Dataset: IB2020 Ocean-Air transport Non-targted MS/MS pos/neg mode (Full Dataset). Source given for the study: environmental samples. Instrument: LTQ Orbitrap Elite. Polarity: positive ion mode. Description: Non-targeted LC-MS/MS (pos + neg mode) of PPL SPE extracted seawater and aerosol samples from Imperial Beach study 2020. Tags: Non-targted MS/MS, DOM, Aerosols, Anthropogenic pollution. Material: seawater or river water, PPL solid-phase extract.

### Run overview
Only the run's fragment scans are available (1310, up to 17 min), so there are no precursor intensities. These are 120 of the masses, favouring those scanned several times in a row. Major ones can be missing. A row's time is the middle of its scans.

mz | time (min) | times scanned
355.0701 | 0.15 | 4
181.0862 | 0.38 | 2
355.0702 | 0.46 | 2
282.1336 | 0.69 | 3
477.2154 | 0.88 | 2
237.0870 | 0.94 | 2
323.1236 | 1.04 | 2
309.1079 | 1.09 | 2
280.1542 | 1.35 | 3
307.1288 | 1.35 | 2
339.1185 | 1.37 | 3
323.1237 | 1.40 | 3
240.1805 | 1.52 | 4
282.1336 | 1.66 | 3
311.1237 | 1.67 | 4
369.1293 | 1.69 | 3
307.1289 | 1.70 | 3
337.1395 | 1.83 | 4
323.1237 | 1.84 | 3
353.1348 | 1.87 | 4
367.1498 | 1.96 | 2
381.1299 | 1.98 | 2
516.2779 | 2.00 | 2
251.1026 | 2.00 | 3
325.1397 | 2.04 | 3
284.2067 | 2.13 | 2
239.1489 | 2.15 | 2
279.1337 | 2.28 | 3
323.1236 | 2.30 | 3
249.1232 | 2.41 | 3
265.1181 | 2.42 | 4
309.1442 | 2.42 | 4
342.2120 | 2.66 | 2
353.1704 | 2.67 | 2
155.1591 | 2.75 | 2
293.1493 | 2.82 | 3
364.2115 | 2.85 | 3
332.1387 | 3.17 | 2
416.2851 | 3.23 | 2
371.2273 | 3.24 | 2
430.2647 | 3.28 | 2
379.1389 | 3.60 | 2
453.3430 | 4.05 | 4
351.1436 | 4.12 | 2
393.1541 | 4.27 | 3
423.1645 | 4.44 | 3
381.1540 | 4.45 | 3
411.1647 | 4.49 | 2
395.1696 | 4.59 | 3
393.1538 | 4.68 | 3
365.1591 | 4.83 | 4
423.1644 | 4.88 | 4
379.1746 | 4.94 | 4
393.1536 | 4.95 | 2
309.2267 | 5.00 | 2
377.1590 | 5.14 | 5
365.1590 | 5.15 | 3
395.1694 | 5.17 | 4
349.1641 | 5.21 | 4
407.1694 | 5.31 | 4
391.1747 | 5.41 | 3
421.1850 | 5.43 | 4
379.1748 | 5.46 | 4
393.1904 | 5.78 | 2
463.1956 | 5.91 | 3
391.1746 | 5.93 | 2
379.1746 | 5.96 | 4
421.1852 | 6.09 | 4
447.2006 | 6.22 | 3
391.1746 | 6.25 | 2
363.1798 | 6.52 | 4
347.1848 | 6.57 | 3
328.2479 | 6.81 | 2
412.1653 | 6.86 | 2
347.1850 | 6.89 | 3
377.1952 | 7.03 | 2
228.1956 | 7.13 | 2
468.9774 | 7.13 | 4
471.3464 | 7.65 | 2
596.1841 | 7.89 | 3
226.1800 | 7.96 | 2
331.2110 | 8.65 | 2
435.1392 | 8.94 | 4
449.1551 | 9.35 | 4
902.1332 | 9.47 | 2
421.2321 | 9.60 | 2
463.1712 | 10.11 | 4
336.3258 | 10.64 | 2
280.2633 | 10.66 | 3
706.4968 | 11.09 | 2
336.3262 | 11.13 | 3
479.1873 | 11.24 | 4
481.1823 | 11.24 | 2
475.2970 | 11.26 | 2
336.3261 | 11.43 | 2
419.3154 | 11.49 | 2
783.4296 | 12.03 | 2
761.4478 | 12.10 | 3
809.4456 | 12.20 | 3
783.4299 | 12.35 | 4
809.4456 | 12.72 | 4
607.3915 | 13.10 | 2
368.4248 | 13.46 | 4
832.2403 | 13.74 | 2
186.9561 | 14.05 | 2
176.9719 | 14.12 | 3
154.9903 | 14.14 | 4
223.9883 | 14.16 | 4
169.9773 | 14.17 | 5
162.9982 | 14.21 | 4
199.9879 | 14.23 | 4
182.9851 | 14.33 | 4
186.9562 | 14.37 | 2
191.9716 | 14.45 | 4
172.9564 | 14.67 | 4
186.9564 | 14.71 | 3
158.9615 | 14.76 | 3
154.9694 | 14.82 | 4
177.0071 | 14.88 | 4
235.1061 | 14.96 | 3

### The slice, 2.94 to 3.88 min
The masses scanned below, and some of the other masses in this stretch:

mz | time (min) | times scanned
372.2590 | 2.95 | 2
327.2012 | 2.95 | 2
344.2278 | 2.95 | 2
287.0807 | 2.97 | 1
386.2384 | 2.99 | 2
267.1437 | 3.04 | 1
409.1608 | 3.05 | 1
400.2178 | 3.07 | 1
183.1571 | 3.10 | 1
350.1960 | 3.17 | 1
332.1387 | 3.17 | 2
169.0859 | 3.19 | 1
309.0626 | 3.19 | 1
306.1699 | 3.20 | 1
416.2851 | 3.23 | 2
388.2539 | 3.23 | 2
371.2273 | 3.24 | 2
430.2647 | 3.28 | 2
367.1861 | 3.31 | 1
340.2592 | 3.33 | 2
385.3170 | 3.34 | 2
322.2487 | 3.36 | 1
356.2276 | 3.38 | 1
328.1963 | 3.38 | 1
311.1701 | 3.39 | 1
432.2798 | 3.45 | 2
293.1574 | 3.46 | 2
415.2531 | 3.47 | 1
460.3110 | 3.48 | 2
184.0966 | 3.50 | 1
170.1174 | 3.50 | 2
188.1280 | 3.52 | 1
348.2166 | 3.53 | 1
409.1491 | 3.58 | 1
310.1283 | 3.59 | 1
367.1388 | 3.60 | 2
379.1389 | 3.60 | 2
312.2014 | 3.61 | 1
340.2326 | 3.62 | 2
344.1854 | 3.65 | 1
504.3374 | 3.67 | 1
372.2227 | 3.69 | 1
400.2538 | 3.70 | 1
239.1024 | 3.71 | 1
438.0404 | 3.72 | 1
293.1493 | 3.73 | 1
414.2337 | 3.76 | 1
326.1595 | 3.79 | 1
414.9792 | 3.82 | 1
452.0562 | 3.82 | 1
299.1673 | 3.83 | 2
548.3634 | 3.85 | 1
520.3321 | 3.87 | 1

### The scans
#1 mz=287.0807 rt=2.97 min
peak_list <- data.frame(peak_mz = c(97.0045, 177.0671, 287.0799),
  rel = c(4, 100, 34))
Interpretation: [M+H]+ of C9H20O6P2, probably CCC1(COP(C)(=O)OC)COP(C)(=O)OC1. (p = 0.77). Likely class: Organooxygen compounds.
Possible structures for C9H20O6P2 [M+H]+ (probability): CCC1(COP(C)(=O)OC)COP(C)(=O)OC1, p=77% | none of these, p=23%
Annotated peaks: m/z 287.0799 C9H21O6P2+ precursor | m/z 177.0671 C7H14O3P+ (*CC1(CC)COP(C)(=O)OC1)

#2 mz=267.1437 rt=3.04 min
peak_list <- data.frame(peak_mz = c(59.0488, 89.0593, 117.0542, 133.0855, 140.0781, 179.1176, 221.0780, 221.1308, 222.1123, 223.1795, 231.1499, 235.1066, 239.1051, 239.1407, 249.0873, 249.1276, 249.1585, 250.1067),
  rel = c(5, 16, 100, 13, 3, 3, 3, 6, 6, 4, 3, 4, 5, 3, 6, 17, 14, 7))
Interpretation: Candidate ion formulas, none certain: C11H23O7+, score 0.20. Fragments with one fitting formula: 133.0855 C6H13O3+, 117.0542 C5H9O3+, 89.0593 C4H9O2+. Possible markers: 89.0593 (polyethylene glycol unit).

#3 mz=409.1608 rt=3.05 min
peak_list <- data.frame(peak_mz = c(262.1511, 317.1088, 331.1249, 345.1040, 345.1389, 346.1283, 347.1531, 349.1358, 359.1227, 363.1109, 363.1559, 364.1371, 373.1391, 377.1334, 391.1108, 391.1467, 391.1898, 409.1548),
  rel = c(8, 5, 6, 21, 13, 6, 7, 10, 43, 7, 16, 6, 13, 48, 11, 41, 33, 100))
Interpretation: Losses from the precursor: CH4O to 377.1334, 2 H2O to 373.1391.

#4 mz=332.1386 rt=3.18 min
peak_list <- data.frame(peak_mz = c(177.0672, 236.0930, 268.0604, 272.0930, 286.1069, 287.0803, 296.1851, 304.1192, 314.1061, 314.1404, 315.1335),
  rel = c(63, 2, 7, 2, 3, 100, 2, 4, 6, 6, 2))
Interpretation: Losses from the precursor: C2H7N to 287.0803.

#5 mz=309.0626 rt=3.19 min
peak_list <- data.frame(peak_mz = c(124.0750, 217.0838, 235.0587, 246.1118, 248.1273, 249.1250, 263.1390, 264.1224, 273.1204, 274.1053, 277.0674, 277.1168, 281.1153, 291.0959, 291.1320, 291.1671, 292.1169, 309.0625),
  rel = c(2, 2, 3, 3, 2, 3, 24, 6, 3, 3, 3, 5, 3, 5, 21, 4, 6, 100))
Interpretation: Tentative composition C9H20NaO6P2+. Another ion of the same compound would help confirm this.

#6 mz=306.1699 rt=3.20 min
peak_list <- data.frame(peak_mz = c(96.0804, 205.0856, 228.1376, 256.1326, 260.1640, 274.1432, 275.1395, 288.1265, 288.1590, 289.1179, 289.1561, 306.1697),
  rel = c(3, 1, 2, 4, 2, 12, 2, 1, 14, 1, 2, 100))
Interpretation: Ion C17H24NO4+, likely [M+H]+ of C17H23NO4; structure open. (p = 0.92).
Possible structures for C17H23NO4 [M+H]+ (probability): COC1CC=C2CCN3CCCC4(O)COC(=O)C=C4C23C1, p=21% | COC1CC=C2CCN3CCCC4(CO)OC(=O)C=C4C23C1, p=6% | CCC1=CC2CC3(OC(=O)C=C13)C1CCC(C(OC)OC)N21, p=4% | COC(=O)CCC1CC2=CC(=O)OC23CC1N1CCCCC13 (in silico), p=3% | none of these, p=66%
Annotated peaks: m/z 306.1697 C17H24NO4+ precursor | m/z 288.1590 C17H22NO3+ loss of H2O | m/z 274.1432 C16H20NO3+ loss of CH4O | m/z 260.1640 C16H22NO2+ loss of CH2O2 | m/z 256.1326 C16H18NO2+ | m/z 228.1376 C15H18NO+ loss of C2H6O3 | m/z 205.0856 C12H13O3+ loss of C5H11NO | m/z 96.0804 C6H10N+

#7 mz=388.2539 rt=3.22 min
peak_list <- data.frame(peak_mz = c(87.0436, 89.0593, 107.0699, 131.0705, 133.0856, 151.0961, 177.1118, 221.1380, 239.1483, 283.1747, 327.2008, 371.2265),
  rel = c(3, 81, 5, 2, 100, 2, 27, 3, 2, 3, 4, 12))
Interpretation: [M+NH4]+ of C16H34O9, probably Octaethylene glycol, OCCOCCOCCOCCOCCOCCOCCOCCO. (p = 0.89).
Possible structures for C16H34O9 [M+NH4]+ (probability): Octaethylene glycol, OCCOCCOCCOCCOCCOCCOCCOCCO, p=89% | none of these, p=11%
Annotated peaks: m/z 371.2265 C16H35O9+ loss of NH3 | m/z 177.1118 C8H17O4+ (*CCOCCOCCOCCO) | m/z 133.0856 C6H13O3+ (*CCOCCOCCO) | m/z 107.0699 C4H11O3+ (*OCCOCCO) | m/z 89.0593 C4H9O2+ (*CCOCCO)

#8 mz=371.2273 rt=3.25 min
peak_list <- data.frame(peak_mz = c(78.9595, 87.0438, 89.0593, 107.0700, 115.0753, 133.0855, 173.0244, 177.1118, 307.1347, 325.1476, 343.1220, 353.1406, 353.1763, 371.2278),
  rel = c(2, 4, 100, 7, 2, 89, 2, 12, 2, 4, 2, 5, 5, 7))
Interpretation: Elutes with scan 7, and together they fit one molecule, C16H34O9, as [M+NH4]+ there and [M+H]+ here. Tentatively Octaethylene glycol, OCCOCCOCCOCCOCCOCCOCCOCCO (C16H34O9, [M+H]+). (p = 0.56).
Possible structures for C16H34O9 [M+H]+ (probability): Octaethylene glycol, OCCOCCOCCOCCOCCOCCOCCOCCO, p=56% | none of these, p=44%
Annotated peaks: m/z 371.2278 C16H35O9+ precursor | m/z 177.1118 C8H17O4+ loss of C8H18O5 | m/z 133.0855 C6H13O3+ | m/z 107.0700 C4H11O3+ | m/z 89.0593 C4H9O2+

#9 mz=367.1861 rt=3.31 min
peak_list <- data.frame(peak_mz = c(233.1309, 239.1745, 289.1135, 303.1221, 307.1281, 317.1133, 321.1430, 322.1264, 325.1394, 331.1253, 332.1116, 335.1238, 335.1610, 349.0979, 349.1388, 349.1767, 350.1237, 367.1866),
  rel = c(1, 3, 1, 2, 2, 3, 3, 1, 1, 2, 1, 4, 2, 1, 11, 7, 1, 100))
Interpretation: Tentative composition C21H28NaO4+.

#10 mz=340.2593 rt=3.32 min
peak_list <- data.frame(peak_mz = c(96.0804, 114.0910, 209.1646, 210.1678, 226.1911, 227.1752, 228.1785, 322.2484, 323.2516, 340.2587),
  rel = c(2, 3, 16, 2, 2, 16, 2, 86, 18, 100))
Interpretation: Ion formula C18H34N3O3+; adduct and structure open. (p = 1.00). Likely class: Lactams.
Annotated peaks: m/z 340.2587 C18H34N3O3+ precursor | m/z 322.2484 C18H32N3O2+ loss of H2O | m/z 227.1752 C12H23N2O2+ loss of C6H11NO | m/z 209.1646 C12H21N2O+ loss of C6H13NO2

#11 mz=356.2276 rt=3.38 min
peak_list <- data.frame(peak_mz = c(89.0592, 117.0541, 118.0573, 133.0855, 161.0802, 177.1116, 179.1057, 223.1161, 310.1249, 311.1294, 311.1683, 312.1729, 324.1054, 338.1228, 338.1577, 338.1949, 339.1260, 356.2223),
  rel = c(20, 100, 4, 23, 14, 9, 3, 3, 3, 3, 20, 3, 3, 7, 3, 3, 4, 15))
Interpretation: Ion C15H34NO8+, likely [M+NH4]+ of C15H30O8; structure open. (p = 0.93).
Annotated peaks: m/z 311.1683 C13H27O8+ loss of C2H7N | m/z 177.1116 C8H17O4+ loss of C7H17NO4 | m/z 161.0802 C7H13O4+ | m/z 133.0855 C6H13O3+ | m/z 117.0541 C5H9O3+ | m/z 89.0592 C4H9O2+

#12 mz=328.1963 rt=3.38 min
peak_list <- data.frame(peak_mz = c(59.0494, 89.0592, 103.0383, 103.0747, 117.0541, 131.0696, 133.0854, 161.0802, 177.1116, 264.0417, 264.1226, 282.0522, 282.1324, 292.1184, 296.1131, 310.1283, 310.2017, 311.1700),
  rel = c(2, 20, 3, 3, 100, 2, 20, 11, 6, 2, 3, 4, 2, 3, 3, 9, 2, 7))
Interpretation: [M+NH4]+ of C13H26O8, probably COC(=O)COCCOCCOCCOCCOCCO. (p = 0.72).
Possible structures for C13H26O8 [M+NH4]+ (probability): COC(=O)COCCOCCOCCOCCOCCO, p=72% | none of these, p=28%
Annotated peaks: m/z 311.1700 C13H27O8+ loss of NH3 | m/z 177.1116 C8H17O4+ (*CCOCCOCCOCCO) | m/z 161.0802 C7H13O4+ | m/z 133.0854 C6H13O3+ (*CCOCCOCCO) | m/z 117.0541 C5H9O3+ | m/z 89.0592 C4H9O2+ (*CCOCCO)

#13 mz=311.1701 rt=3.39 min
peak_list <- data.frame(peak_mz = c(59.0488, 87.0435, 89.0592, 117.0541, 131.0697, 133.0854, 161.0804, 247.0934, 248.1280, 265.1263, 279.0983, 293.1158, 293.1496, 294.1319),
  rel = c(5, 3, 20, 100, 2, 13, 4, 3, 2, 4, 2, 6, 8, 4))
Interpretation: Appears at about the same time as scan 12, and the two masses fit one molecule, C13H26O8, as [M+NH4]+ there and [M+H]+ here. So this ion is probably C13H27O8+.
Possible structures for C13H26O8 [M+H]+ (probability): COC(=O)COCCOCCOCCOCCOCCO, p=38% | none of these, p=62%
Annotated peaks: m/z 133.0854 C6H13O3+ loss of C7H14O5 | m/z 117.0541 C5H9O3+ loss of C8H18O5 | m/z 89.0592 C4H9O2+ | m/z 59.0488 C3H7O+

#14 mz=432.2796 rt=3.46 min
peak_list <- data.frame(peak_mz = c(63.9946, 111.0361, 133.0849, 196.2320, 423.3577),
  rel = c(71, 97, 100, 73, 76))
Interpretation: Ion formula C18H42NO10+; adduct and structure open. This scan alone may not settle the call.

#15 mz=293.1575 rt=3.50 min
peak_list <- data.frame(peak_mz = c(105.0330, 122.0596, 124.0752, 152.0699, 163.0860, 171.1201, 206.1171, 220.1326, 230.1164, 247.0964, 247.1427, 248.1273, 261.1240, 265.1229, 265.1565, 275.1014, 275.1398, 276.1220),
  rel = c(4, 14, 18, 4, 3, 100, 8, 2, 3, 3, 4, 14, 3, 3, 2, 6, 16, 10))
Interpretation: Fragments with one fitting formula: 124.0752 C7H10NO+, 122.0596 C7H8NO+.

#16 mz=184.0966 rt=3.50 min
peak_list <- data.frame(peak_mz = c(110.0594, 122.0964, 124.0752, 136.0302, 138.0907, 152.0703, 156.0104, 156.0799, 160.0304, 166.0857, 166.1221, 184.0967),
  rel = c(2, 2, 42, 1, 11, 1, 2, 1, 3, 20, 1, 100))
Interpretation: Ion C9H14NO3+, likely [M+H]+ of C9H13NO3; structure open. (p = 0.89).
Possible structures for C9H13NO3 [M+H]+ (probability): CC1(C)OC(=O)C2C(=O)NCCC21, p=7% | O=C(O)CC12CCCN1C(=O)CC2 (in silico), p=4% | none of these, p=89%
Annotated peaks: m/z 184.0967 C9H14NO3+ precursor | m/z 166.0857 C9H12NO2+ loss of H2O | m/z 138.0907 C8H12NO+ loss of CH2O2 | m/z 124.0752 C7H10NO+ loss of C2H4O2 | m/z 122.0964 C8H12N+ loss of CH2O3 | m/z 110.0594 C6H8NO+ loss of C3H6O2

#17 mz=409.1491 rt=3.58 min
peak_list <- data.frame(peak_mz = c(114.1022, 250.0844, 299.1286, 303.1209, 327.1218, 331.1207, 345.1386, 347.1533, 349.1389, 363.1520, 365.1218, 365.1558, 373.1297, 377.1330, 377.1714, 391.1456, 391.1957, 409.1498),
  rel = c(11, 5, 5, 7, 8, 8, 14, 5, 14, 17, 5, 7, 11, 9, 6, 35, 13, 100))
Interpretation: Tentative composition C20H25O9+.

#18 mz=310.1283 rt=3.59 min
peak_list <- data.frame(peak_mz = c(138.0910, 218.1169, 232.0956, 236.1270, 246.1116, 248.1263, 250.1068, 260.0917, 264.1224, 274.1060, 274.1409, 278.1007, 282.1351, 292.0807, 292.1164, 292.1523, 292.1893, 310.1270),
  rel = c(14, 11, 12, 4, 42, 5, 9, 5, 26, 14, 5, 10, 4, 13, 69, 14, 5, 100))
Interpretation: Ion C15H20NO6+, likely [M+H]+ of C15H19NO6; structure open. (p = 0.84).
Annotated peaks: m/z 310.1270 C15H20NO6+ precursor | m/z 292.1164 C15H18NO5+ loss of H2O | m/z 278.1007 C14H16NO5+ loss of CH4O | m/z 274.1060 C15H16NO4+ loss of 2 H2O | m/z 264.1224 C14H18NO4+ loss of CH2O2 | m/z 260.0917 C14H14NO4+ | m/z 250.1068 C13H16NO4+ loss of C2H4O2 | m/z 248.1263 C14H18NO3+ loss of CH2O3 | m/z 246.1116 C14H16NO3+ loss of CH2O2 + H2O | m/z 236.1270 C13H18NO3+ loss of C2H2O3 | m/z 232.0956 C13H14NO3+ loss of C2H6O3 | m/z 218.1169 C13H16NO2+ loss of C2H4O4 | m/z 138.0910 C8H12NO+ loss of C7H8O5

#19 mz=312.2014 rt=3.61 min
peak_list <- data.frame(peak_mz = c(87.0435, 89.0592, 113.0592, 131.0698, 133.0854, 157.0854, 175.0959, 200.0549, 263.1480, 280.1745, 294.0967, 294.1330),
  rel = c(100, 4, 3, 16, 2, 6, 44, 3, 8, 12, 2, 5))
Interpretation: Ion C13H30NO7+, likely [M+NH4]+ of C13H26O7; structure open. (p = 0.98).
Possible structures for C13H26O7 [M+NH4]+ (probability): COCCOCCOCCOCCOCCOC(C)=O, p=18% | 2-methoxy-1,4,7,10,13,16-hexaoxacyclooctadecane, COC1COCCOCCOCCOCCOCCO1, p=7% | COCCOCCOCCOCCOCCOCC=O, p=3% | none of these, p=72%
Annotated peaks: m/z 280.1745 C12H26NO6+ loss of CH4O | m/z 263.1480 C12H23O6+ | m/z 157.0854 C8H13O3+ | m/z 131.0698 C6H11O3+ | m/z 89.0592 C4H9O2+ | m/z 87.0435 C4H7O2+

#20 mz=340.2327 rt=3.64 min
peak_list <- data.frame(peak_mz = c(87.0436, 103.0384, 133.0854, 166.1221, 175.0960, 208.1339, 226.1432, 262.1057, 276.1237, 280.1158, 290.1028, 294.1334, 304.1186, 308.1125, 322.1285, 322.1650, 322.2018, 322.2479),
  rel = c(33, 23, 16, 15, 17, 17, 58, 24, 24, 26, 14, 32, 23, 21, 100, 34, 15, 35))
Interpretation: Tentative composition C15H34NO7+. This scan alone may not settle the call.

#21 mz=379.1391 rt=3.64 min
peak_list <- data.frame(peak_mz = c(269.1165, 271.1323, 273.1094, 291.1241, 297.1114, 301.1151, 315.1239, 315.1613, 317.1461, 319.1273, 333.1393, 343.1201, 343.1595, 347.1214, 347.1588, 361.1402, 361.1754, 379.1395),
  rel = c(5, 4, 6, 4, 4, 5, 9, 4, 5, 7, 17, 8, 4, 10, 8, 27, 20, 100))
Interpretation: Tentative composition C19H23O8+. This scan alone may not settle the call.

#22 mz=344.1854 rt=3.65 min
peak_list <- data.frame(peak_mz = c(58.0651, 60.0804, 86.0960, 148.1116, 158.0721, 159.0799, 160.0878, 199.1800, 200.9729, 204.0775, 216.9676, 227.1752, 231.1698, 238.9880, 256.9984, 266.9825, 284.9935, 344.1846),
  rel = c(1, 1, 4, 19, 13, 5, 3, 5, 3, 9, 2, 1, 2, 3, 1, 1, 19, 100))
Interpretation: Fragments with one fitting formula: 148.1116 C10H14N+, 86.0960 C5H12N+. Possible markers: 86.0960 (leucine or isoleucine immonium).

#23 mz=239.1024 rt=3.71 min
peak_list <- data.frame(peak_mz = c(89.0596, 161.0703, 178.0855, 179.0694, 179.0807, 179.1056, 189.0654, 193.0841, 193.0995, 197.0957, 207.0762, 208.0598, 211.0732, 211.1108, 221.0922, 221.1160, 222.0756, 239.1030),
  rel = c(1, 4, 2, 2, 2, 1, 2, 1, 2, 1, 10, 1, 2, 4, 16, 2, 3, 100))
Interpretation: Ion formula C11H15N2O4+; adduct and structure open. (p = 1.00).
Annotated peaks: m/z 239.1030 C11H15N2O4+ precursor | m/z 222.0756 C11H12NO4+ loss of NH3 | m/z 221.0922 C11H13N2O3+ loss of H2O | m/z 208.0598 C10H10NO4+ loss of CH5N | m/z 207.0762 C10H11N2O3+ loss of CH4O | m/z 189.0654 C10H9N2O2+ | m/z 179.0807 C9H11N2O2+ loss of C2H4O2 | m/z 179.0694 C10H11O3+ loss of CH4N2O | m/z 178.0855 C10H12NO2+ loss of CH3NO2 | m/z 161.0703 C9H9N2O+ loss of C2H6O3 | m/z 89.0596 C4H9O2+ loss of C7H6N2O2

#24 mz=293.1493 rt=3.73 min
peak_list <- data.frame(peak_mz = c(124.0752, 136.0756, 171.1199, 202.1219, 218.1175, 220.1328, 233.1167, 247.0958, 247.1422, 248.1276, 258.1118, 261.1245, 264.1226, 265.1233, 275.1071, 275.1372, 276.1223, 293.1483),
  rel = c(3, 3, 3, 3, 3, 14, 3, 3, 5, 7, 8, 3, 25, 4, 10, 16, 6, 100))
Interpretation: Tentative composition C15H21N2O4+. (p = 0.84).
Possible structures for C15H20N2O4 [M+H]+ (probability): Epiderstatin, CC1CC(C)C(O)=NC1=CC(=O)CC1CC(=O)N=C(O)C1, p=18% | Bripiodionen, CC(C)C1OC(=C2C(=O)C(CC(N)=O)N=C2O)C=CC1C, p=9% | none of these, p=73%
Annotated peaks: m/z 293.1483 C15H21N2O4+ precursor | m/z 276.1223 C15H18NO4+ loss of NH3 | m/z 275.1372 C15H19N2O3+ loss of H2O | m/z 264.1226 C14H18NO4+ loss of CH3N | m/z 258.1118 C15H16NO3+ loss of H2O + NH3 | m/z 248.1276 C14H18NO3+ loss of CH3NO | m/z 247.1422 C14H19N2O2+ loss of CH2O2 | m/z 247.0958 C14H15O4+ loss of CH6N2 | m/z 233.1167 C14H17O3+ loss of CH4N2O | m/z 220.1328 C13H18NO2+ loss of C2H3NO2 | m/z 218.1175 C13H16NO2+ loss of C2H5NO2 | m/z 202.1219 C13H16NO+ loss of C2H5NO3 | m/z 136.0756 C8H10NO+ loss of C7H11NO3 | m/z 124.0752 C7H10NO+ loss of C8H11NO3

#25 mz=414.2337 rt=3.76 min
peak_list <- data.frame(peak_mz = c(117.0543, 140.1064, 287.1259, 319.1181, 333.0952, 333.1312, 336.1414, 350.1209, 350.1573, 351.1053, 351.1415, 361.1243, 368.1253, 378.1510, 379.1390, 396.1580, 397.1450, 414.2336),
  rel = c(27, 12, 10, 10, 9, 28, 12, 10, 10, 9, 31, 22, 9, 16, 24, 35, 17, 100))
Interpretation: Ion formula C17H36NO10+; adduct and structure open. This scan alone may not settle the call.

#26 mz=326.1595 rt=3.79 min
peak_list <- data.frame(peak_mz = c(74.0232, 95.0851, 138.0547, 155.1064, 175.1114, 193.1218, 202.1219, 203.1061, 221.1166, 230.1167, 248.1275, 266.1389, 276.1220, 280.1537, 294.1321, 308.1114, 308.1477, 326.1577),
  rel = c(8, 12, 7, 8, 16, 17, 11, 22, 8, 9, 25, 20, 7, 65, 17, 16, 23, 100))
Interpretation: Ion C16H24NO6+, likely [M+H]+ of C16H23NO6; structure open. (p = 0.93). Likely class: Carboxylic acids and derivatives.
Annotated peaks: m/z 326.1577 C16H24NO6+ precursor | m/z 308.1477 C16H22NO5+ loss of H2O | m/z 294.1321 C15H20NO5+ loss of CH4O | m/z 280.1537 C15H22NO4+ loss of CH2O2 | m/z 276.1220 C15H18NO4+ | m/z 248.1275 C14H18NO3+ loss of C2H6O3 | m/z 230.1167 C14H16NO2+ | m/z 221.1166 C13H17O3+ loss of C3H7NO3 | m/z 203.1061 C13H15O2+ loss of C3H9NO4 | m/z 202.1219 C13H16NO+ loss of C3H8O5 | m/z 193.1218 C12H17O2+ loss of C4H7NO4 | m/z 175.1114 C12H15O+ loss of C4H9NO5 | m/z 155.1064 C9H15O2+ loss of C7H9NO4 | m/z 138.0547 C7H8NO2+ loss of C9H16O4 | m/z 95.0851 C7H11+ | m/z 74.0232 C2H4NO2+

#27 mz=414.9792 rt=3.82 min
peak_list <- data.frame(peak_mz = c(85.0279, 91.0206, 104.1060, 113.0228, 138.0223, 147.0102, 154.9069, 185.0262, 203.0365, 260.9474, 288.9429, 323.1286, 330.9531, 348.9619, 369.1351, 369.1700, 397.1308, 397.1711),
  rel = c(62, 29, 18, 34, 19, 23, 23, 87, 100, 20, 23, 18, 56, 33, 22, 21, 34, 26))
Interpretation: Fragments with one fitting formula: 113.0228 C5H5O3+, 85.0279 C4H5O2+.

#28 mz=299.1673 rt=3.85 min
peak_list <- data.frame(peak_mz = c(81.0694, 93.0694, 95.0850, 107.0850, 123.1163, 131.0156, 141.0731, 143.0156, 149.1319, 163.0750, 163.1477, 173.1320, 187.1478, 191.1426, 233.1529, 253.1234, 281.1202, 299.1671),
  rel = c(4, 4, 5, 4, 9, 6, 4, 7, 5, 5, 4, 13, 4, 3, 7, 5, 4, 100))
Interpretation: Tentative composition C16H27O3S+. (p = 0.75).
Annotated peaks: m/z 299.1671 C16H27O3S+ precursor | m/z 233.1529 C15H21O2+ | m/z 191.1426 C13H19O+ loss of C3H8O2S | m/z 187.1478 C14H19+ | m/z 173.1320 C13H17+ | m/z 163.1477 C12H19+ loss of C4H8O3S | m/z 163.0750 C10H11O2+ | m/z 149.1319 C11H17+ loss of C5H10O3S | m/z 143.0156 C6H7O2S+ loss of C10H20O | m/z 141.0731 C8H13S+ loss of C8H14O3 | m/z 131.0156 C5H7O2S+ loss of C11H20O | m/z 123.1163 C9H15+ loss of C7H12O3S | m/z 107.0850 C8H11+ loss of C8H16O3S | m/z 95.0850 C7H11+ | m/z 93.0694 C7H9+ | m/z 81.0694 C6H9+

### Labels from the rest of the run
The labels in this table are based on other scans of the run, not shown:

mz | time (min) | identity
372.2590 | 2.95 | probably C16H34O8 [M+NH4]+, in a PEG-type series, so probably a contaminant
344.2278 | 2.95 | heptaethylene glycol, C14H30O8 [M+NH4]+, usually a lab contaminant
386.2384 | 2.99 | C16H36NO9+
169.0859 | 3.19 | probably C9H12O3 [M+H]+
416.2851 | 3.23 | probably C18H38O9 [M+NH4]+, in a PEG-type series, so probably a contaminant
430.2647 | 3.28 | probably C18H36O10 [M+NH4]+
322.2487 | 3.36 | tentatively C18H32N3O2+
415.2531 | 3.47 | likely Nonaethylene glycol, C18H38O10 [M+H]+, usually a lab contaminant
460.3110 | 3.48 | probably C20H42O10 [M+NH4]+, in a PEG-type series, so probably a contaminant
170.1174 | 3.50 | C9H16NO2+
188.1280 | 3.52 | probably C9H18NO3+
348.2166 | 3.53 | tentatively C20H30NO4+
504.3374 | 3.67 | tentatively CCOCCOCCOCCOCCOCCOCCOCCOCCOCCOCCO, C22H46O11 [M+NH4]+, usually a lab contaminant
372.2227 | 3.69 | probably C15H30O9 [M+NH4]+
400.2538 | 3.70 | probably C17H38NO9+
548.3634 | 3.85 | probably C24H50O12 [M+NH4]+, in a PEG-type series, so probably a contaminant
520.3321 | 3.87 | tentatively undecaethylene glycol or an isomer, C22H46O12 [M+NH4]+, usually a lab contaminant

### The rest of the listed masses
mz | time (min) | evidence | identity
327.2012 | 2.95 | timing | probably [M+H]+ of the molecule that gives 344.2278 (heptaethylene glycol), usually a lab contaminant
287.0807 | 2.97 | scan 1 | likely CCC1(COP(C)(=O)OC)COP(C)(=O)OC1, C9H20O6P2 [M+H]+, usually a lab contaminant
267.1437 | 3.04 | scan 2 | unassigned
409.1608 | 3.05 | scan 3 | unassigned
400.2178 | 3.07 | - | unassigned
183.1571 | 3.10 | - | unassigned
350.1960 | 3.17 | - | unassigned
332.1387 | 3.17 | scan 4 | unassigned
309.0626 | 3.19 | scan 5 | tentatively C9H20NaO6P2+
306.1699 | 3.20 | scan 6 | probably C17H23NO4 [M+H]+
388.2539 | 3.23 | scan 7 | likely Octaethylene glycol, C16H34O9 [M+NH4]+, usually a lab contaminant
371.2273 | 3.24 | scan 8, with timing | probably [M+H]+ of the molecule that gives 388.2539 (likely Octaethylene glycol), usually a lab contaminant
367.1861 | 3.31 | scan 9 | tentatively C21H28NaO4+
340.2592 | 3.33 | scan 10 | C18H34N3O3+
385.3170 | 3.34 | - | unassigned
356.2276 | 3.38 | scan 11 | probably C15H30O8 [M+NH4]+
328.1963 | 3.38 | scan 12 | likely COC(=O)COCCOCCOCCOCCOCCO, C13H26O8 [M+NH4]+, usually a lab contaminant
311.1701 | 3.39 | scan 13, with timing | probably [M+H]+ of the molecule that gives 328.1963 (likely COC(=O)COCCOCCOCCOCCOCCO), usually a lab contaminant
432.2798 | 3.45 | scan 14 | probably C18H42NO10+, in a PEG-type series, so probably a contaminant
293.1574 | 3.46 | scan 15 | unassigned
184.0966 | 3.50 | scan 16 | probably C9H13NO3 [M+H]+
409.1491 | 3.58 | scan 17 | tentatively C20H25O9+
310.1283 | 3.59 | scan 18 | probably C15H19NO6 [M+H]+
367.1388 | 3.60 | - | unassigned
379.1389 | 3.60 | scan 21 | tentatively C19H23O8+
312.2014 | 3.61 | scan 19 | probably C13H26O7 [M+NH4]+
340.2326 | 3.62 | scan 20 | tentatively C15H34NO7+
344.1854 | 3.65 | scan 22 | unassigned
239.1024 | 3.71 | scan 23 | C11H15N2O4+
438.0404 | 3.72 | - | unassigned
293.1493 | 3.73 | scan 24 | tentatively C15H21N2O4+
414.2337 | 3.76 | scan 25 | probably C17H36NO10+
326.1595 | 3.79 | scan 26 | probably C16H23NO6 [M+H]+
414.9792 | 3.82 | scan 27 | unassigned
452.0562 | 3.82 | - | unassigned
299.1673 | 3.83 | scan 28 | tentatively C16H27O3S+

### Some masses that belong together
- At 2.95 min, 2 masses probably come from one molecule, heptaethylene glycol (C14H30O8), usually a lab contaminant: 344.2278 [M+NH4]+ and 327.2012 [M+H]+.
- At 3.23 min, 2 masses probably come from one molecule, likely Octaethylene glycol (C16H34O9), usually a lab contaminant: 388.2539 [M+NH4]+ and 371.2273 [M+H]+.
- At 3.38 min, 2 masses probably come from one molecule, likely COC(=O)COCCOCCOCCOCCOCCO (C13H26O8), usually a lab contaminant: 328.1963 [M+NH4]+ and 311.1701 [M+H]+.